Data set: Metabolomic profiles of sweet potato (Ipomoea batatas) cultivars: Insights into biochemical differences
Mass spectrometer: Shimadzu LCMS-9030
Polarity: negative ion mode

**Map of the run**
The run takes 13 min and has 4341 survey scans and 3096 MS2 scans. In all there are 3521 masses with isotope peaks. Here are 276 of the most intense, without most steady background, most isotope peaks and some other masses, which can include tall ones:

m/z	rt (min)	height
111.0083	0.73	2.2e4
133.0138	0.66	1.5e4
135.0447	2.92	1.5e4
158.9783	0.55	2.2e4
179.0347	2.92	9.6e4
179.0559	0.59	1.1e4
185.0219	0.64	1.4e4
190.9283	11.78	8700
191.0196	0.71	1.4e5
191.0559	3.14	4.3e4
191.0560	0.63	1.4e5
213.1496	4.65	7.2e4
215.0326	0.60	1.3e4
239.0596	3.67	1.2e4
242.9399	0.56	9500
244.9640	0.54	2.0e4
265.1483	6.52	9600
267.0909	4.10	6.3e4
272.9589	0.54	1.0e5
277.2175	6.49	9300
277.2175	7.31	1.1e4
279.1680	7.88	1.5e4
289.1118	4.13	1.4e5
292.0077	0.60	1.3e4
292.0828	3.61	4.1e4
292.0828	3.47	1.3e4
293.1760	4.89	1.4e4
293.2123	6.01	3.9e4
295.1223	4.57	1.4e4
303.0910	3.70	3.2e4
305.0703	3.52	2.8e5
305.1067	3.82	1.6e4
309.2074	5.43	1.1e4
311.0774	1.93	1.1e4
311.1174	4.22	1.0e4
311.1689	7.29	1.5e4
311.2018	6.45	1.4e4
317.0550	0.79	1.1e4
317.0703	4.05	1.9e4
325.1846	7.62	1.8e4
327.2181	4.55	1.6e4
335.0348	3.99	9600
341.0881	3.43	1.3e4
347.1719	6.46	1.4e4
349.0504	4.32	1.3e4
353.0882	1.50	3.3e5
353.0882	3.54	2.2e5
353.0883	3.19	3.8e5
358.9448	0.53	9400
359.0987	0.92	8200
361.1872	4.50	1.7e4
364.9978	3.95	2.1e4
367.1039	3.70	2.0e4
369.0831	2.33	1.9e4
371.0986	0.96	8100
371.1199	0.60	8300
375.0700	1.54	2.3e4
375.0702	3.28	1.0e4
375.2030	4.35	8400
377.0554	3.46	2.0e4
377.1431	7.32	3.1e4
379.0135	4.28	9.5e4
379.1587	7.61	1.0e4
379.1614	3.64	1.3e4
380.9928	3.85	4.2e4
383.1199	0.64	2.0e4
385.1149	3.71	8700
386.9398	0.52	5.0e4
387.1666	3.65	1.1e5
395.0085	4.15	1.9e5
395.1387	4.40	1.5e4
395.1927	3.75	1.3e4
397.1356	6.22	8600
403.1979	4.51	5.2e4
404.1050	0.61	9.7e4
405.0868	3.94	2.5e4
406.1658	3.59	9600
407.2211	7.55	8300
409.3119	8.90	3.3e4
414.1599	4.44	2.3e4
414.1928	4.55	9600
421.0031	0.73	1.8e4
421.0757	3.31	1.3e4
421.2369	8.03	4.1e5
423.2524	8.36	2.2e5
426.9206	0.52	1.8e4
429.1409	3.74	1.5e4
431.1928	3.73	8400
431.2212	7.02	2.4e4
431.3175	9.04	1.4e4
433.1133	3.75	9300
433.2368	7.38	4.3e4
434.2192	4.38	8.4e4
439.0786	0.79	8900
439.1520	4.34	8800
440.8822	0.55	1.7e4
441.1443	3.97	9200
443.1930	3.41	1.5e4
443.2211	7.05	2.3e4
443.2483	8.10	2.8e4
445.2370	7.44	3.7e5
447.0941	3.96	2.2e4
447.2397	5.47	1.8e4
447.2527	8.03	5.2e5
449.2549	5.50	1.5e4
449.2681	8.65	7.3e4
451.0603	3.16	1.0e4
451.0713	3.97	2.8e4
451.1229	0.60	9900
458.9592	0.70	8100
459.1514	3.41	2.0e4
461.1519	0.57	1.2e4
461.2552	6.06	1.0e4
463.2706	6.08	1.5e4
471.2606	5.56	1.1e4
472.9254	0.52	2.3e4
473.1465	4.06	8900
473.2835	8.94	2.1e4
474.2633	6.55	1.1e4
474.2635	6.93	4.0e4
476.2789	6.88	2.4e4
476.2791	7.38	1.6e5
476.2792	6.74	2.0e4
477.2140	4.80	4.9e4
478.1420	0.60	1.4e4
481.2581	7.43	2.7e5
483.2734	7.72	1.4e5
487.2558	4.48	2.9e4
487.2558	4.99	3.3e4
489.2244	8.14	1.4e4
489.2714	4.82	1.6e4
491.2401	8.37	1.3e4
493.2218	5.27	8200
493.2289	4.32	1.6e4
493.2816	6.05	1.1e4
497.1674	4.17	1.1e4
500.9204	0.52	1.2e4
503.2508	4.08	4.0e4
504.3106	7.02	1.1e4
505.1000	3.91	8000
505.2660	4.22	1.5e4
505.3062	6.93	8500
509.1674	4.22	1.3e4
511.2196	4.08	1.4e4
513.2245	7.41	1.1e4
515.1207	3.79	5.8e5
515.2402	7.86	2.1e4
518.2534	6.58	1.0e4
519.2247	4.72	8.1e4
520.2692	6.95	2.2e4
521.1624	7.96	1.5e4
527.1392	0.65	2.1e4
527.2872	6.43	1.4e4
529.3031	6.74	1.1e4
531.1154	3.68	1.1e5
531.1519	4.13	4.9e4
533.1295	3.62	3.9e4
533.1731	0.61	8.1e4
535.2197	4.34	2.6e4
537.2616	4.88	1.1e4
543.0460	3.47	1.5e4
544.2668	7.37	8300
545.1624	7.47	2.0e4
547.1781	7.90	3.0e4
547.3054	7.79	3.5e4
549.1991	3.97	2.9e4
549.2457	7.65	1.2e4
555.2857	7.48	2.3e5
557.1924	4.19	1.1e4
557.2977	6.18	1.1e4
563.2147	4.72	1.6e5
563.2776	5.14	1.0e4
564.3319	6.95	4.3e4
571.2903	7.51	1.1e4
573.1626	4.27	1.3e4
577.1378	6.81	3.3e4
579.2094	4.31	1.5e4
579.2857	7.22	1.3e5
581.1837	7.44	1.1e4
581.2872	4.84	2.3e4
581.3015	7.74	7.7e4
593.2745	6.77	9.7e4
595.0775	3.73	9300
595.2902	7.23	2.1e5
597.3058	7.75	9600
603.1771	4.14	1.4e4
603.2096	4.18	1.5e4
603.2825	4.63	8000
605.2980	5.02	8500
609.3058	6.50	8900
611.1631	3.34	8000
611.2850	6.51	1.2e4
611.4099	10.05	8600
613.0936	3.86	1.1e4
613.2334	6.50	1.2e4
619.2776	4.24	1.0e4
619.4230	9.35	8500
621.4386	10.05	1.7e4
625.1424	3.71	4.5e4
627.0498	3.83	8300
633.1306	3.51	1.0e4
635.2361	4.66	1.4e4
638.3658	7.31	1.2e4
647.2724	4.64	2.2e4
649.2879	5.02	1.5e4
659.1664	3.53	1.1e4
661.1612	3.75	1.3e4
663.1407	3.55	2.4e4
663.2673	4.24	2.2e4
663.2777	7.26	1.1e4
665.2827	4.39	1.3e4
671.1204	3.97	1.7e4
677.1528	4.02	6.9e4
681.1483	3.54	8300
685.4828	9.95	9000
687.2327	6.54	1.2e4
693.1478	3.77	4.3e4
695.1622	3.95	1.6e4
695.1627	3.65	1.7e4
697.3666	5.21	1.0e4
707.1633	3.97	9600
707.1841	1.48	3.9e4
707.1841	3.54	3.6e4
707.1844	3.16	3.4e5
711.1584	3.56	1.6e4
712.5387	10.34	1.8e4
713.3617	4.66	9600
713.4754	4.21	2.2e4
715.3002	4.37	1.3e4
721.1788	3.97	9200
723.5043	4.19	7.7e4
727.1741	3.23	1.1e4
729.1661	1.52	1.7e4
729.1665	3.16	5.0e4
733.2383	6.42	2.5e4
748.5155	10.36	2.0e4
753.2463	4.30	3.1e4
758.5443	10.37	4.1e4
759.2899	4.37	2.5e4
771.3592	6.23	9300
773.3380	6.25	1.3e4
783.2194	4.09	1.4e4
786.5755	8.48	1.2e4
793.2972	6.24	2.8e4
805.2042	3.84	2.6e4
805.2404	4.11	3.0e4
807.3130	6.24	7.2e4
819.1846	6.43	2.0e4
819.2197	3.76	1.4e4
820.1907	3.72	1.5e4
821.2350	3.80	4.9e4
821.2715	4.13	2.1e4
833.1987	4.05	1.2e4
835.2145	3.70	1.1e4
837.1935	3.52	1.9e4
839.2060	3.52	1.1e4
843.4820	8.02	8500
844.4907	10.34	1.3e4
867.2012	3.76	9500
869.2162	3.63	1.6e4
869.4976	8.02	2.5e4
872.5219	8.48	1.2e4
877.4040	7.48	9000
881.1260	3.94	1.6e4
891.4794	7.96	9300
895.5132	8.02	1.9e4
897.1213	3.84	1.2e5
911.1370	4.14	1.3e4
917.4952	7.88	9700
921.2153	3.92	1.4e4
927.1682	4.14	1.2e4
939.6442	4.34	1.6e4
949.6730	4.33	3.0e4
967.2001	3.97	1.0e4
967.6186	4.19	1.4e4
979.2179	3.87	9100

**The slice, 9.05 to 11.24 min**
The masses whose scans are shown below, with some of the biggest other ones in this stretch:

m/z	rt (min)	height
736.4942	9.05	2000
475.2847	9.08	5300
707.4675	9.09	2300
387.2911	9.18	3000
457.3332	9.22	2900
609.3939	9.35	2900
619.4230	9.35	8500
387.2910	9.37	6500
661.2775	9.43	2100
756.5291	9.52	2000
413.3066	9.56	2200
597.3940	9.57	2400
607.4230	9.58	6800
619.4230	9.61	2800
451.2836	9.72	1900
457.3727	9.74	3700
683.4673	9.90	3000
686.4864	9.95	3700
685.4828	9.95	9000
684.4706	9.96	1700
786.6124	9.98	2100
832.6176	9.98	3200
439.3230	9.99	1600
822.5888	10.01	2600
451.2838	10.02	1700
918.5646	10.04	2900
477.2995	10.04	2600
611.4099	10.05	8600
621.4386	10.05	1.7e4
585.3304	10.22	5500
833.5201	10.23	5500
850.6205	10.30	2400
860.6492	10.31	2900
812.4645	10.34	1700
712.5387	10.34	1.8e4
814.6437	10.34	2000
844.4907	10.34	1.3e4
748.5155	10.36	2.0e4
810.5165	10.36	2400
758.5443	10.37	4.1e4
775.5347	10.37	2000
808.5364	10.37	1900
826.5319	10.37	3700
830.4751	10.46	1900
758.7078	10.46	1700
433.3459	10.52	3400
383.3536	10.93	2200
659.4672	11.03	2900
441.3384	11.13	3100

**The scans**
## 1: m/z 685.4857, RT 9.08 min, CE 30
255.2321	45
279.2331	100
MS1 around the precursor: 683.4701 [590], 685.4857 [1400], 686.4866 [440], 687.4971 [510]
C38H70O8P-; most likely C38H71O8P as [M-H]-. No structure assigned. Class: Glycerophospholipids.
Assigned peaks: 255.2321 = C16H31O2- | 279.2331 = C18H31O2-

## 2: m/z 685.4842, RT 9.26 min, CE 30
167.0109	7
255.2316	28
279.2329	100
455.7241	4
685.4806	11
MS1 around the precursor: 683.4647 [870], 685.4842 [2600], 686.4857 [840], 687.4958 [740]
CCCCCC=CCC=CCCCCCCCC(=O)OC(COC(=O)CCCCCCCCCCCCCCC)COP(=O)(O)OC or a close isomer (C38H71O8P, [M-H]-). Class: Glycerophospholipids.
Assigned peaks: 167.0109 = C4H8O5P- | 255.2316 = C16H31O2- | 279.2329 = C18H31O2- | 685.4806 = precursor
Chance of each structure for C38H71O8P [M-H]-: CCCCCC=CCC=CCCCCCCCC(=O)OC(COC(=O)CCCCCCCCCCCCCCC)COP(=O)(O)OC (16%) | CCCCCCCC=CCCCCCCCC(=O)OCC(COP(=O)(O)OC)OC(=O)CCCCCCCC=CCCCCCCC (5%) | CCCCCCC=CCC=CCCCCCCCC(=O)OC(COC(=O)CCCCCCCCCCCCCC)COP(=O)(O)OC (4%) | CCCCCC=CCC=CCCCCCCCC(=O)OCC(COP(=O)(O)OC)OC(=O)CCCCCCCCCCCCCCC (in silico) (3%) | something else (72%)

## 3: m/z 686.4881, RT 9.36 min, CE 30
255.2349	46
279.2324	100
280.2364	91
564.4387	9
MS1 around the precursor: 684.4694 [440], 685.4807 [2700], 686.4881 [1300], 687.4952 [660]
The ion is C38H70O8P-. The selected precursor is its M+1 isotope peak.

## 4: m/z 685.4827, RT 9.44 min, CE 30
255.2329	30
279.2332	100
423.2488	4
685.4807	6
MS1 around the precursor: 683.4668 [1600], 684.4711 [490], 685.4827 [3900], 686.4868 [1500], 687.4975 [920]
CCCCCC=CCC=CCCCCCCCC(=O)OC(COC(=O)CCCCCCCCCCCCCCC)COP(=O)(O)OC or a close isomer (C38H71O8P, [M-H]-). Class: Glycerophospholipids.
Assigned peaks: 255.2329 = C16H31O2- | 279.2332 = C18H31O2- | 685.4807 = precursor
Chance of each structure for C38H71O8P [M-H]-: CCCCCC=CCC=CCCCCCCCC(=O)OC(COC(=O)CCCCCCCCCCCCCCC)COP(=O)(O)OC (16%) | CCCCCCCC=CCCCCCCCC(=O)OCC(COP(=O)(O)OC)OC(=O)CCCCCCCC=CCCCCCCC (5%) | CCCCCCC=CCC=CCCCCCCCC(=O)OC(COC(=O)CCCCCCCCCCCCCC)COP(=O)(O)OC (4%) | CCCCCC=CCC=CCCCCCCCC(=O)OCC(COP(=O)(O)OC)OC(=O)CCCCCCCCCCCCCCC (in silico) (3%) | something else (72%)

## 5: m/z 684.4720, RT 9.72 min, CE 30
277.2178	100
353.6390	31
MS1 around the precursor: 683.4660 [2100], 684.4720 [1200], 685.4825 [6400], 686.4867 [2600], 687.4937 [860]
Probably PA 35:3, C38H69O8P, as [M-H]-. The selected precursor is its M+1 isotope peak.

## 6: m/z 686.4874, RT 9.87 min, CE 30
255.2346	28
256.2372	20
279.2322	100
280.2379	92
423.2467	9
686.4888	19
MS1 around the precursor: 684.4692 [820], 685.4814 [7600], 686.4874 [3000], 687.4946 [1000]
The ion is C38H70O8P-. The selected precursor is its M+1 isotope peak.

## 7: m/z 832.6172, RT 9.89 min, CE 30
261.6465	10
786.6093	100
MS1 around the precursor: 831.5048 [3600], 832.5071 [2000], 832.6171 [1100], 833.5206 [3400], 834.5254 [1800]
The ion is C45H86NO12-. A better scan would help confirm this. The spectrum may be mixed.
Assigned peaks: 786.6093 = C44H84NO10-

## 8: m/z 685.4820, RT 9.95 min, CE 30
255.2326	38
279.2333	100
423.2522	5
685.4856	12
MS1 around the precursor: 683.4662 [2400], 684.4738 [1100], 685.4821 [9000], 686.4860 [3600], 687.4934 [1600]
C38H70O8P-; most likely C38H71O8P as [M-H]-. No structure assigned. Class: Glycerophospholipids.
Assigned peaks: 255.2326 = C16H31O2- | 279.2333 = C18H31O2- | 423.2522 = C20H40O7P- | 685.4856 = precursor
Chance of each structure for C38H71O8P [M-H]-: CCCCCC=CCC=CCCCCCCCC(=O)OCC(COP(=O)(O)OC)OC(=O)CCCCCCCCCCCCCCC (in silico) (13%) | CCCCCCC=CCCCCCCCC(=O)OCC(COP(=O)(O)OC)OC(=O)CCCCCCCC=CCCCCCCCC (11%) | CCCCCCCC=CCCCCCCCC(=O)OCC(COP(=O)(O)OC)OC(=O)CCCCCCCC=CCCCCCCC (4%) | something else (72%)

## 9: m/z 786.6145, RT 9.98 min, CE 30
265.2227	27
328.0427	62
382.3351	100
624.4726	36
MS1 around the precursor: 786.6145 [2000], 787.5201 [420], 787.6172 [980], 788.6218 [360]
Comes out with scan 7, and the two masses fit one molecule, C44H85NO10, as [M+HCOO]- there and [M-H]- here. So this ion is probably C44H84NO10-.

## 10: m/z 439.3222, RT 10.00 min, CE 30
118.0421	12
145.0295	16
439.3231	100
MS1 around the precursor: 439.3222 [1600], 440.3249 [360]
C29H43O3-; most likely C29H44O3 as [M-H]-. No structure assigned. Class: Prenol lipids.
Assigned peaks: 118.0421 = C8H6O-• | 145.0295 = C9H5O2- | 439.3231 = precursor

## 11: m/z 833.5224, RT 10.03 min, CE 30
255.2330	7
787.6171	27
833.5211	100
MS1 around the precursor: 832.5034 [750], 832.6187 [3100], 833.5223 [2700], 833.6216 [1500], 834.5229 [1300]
The ion is C43H78O13P-. A better scan would help confirm this.

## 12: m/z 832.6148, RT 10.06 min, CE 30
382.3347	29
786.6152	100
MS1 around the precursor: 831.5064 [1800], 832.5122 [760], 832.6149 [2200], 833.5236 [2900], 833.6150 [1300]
Ion formula probably C45H86NO12-. A better scan would help confirm this.

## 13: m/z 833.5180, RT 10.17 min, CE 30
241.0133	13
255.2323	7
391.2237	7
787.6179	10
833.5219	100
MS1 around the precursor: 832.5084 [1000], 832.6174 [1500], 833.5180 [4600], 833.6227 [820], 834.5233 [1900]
C43H78O13P-; most likely C43H79O13P as [M-H]-. No structure assigned. Class: Glycerophospholipids.
Assigned peaks: 255.2323 = C16H31O2- | 391.2237 = C19H36O6P- | 833.5219 = precursor

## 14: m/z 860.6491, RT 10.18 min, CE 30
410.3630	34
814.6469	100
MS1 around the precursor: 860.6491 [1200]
Ion formula probably C47H90NO12-. A better scan would help confirm this.

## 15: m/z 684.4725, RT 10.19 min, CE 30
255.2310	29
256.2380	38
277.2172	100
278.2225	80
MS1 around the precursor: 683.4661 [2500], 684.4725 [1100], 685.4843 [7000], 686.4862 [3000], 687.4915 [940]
The ion is C38H68O8P-. The selected precursor is its M+1 isotope peak.

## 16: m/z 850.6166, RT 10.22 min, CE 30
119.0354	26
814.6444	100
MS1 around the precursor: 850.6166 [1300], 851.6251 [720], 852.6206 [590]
Appears at about the same time as scan 14, and together they fit one molecule, C46H89NO10, as [M+HCOO]- there and [M+Cl]- here. That would make the ion C46H89ClNO10-.
Assigned peaks: 119.0354 = C4H7O4- | 814.6444 = C46H88NO10-

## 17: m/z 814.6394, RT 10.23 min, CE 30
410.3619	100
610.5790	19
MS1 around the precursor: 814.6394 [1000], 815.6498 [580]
Appears at about the same time as scan 14, and together they fit one molecule, C46H89NO10, as [M+HCOO]- there and [M-H]- here. Tentatively the lipid HexCer 40:1;O4 (C46H89NO10, [M-H]-). A better scan would help confirm this.
Assigned peaks: 410.3619 = C25H48NO3- | 610.5790 = C38H76NO4-

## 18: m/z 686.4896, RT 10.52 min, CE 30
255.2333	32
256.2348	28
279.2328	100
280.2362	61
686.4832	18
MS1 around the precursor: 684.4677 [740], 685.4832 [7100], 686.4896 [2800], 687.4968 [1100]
[M-H]- of C38H71O8P; probably CCCCCC=CCC=CCCCCCCCC(=O)OC(COC(=O)CCCCCCCCCCCCCCC)COP(=O)(O)OC or a near isomer. Class: Glycerophospholipids. The selected precursor is its M+1 isotope peak.

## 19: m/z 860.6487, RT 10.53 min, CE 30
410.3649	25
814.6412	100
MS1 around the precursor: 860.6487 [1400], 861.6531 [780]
This mass peaks at the same time as that of scan 17, and together they fit one molecule, C46H89NO10, as [M-H]- there and [M+HCOO]- here. That would make the ion C47H90NO12-.
Assigned peaks: 410.3649 = C25H48NO3- | 814.6412 = C46H88NO10-

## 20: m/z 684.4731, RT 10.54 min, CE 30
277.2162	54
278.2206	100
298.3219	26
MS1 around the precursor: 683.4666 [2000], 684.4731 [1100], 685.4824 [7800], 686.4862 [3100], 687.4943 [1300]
The ion is C38H68O8P-. The selected precursor is its M+1 isotope peak.

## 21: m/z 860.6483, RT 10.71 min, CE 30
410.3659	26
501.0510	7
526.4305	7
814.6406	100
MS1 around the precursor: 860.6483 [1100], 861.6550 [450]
This mass peaks at the same time as that of scan 17, and together they fit one molecule, C46H89NO10, as [M-H]- there and [M+HCOO]- here. The ion is then C47H90NO12-.
Assigned peaks: 814.6406 = C46H88NO10-

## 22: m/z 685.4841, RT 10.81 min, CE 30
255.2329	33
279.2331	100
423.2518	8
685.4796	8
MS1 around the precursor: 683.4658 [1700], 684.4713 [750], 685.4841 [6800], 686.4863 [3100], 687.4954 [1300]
C38H70O8P-; most likely C38H71O8P as [M-H]-. No structure assigned. Class: Glycerophospholipids.
Assigned peaks: 255.2329 = C16H31O2- | 279.2331 = C18H31O2- | 423.2518 = C20H40O7P- | 685.4796 = precursor
Chance of each structure for C38H71O8P [M-H]-: CCCCCC=CCC=CCCCCCCCC(=O)OCC(COP(=O)(O)OC)OC(=O)CCCCCCCCCCCCCCC (in silico) (13%) | CCCCCCC=CCCCCCCCC(=O)OCC(COP(=O)(O)OC)OC(=O)CCCCCCCC=CCCCCCCCC (11%) | CCCCCCCC=CCCCCCCCC(=O)OCC(COP(=O)(O)OC)OC(=O)CCCCCCCC=CCCCCCCC (4%) | something else (72%)

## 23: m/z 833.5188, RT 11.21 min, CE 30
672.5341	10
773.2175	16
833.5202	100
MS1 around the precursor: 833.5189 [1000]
Ion formula probably C43H78O13P-. A better scan would help confirm this.

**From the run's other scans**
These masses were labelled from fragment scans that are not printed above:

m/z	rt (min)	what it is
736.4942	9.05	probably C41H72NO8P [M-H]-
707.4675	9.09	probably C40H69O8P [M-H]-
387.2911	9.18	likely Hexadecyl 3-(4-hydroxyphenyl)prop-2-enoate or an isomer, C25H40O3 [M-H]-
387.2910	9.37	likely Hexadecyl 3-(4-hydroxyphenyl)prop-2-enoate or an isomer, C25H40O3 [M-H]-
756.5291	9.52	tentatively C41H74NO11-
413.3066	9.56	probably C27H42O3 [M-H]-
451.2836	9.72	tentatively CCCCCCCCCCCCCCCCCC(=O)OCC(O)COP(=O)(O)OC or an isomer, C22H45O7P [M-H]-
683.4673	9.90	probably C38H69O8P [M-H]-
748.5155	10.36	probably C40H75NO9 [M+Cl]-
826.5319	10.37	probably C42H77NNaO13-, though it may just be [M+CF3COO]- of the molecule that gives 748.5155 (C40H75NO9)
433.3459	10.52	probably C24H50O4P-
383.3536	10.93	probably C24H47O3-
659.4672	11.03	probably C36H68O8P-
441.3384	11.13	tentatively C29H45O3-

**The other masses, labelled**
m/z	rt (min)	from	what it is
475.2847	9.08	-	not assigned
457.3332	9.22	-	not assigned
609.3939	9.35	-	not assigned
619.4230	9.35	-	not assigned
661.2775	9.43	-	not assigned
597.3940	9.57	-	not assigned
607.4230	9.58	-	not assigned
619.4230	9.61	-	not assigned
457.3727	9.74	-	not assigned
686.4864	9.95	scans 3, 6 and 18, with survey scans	probably an isotope peak of 685.4828
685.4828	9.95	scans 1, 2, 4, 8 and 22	CCCCCC=CCC=CCCCCCCCC(=O)OC(COC(=O)CCCCCCCCCCCCCCC)COP(=O)(O)OC or an isomer, C38H71O8P [M-H]-
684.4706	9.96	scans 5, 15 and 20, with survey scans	probably an isotope peak of 683.4673
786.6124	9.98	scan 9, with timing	probably [M-H]- of the molecule that gives 832.6176 (C44H85NO10)
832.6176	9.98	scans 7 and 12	probably C45H86NO12- (the spectrum may be mixed), which with 786.6124 and 822.5888 fits [M+HCOO]- of C44H85NO10
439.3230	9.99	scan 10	probably C29H44O3 [M-H]-
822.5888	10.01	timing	probably [M+Cl]- of the molecule that gives 832.6176 (C44H85NO10)
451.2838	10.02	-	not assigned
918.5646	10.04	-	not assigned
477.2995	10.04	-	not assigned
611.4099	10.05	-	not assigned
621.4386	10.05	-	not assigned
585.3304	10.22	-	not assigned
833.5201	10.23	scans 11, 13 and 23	probably C43H79O13P [M-H]-
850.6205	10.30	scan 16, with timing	probably [M+Cl]- of the molecule that gives 814.6437 (tentatively HexCer 40:1;O4)
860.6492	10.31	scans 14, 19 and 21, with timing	probably [M+HCOO]- of the molecule that gives 814.6437 (tentatively HexCer 40:1;O4)
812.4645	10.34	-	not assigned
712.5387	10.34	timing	probably [M-H]- of the molecule that gives 748.5155 (C40H75NO9)
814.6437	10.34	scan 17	tentatively HexCer 40:1;O4, C46H89NO10 [M-H]-
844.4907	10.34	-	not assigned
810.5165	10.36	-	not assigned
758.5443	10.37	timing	probably [M+HCOO]- of the molecule that gives 748.5155 (C40H75NO9)
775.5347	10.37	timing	probably [M+NO3]- of the molecule that gives 748.5155 (C40H75NO9)
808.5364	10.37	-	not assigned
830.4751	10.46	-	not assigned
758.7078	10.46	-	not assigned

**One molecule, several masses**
- At 9.98 min, 3 masses probably come from one molecule, C44H85NO10: 832.6176 [M+HCOO]-, 786.6124 [M-H]- and 822.5888 [M+Cl]-.
- At 10.34 min, 3 masses probably come from one molecule, tentatively HexCer 40:1;O4 (C46H89NO10): 814.6437 [M-H]-, 860.6492 [M+HCOO]- and 850.6205 [M+Cl]-.
- At 10.36 min, 4 masses probably come from one molecule, C40H75NO9: 748.5155 [M+Cl]-, 712.5387 [M-H]-, 758.5443 [M+HCOO]- and 775.5347 [M+NO3]-.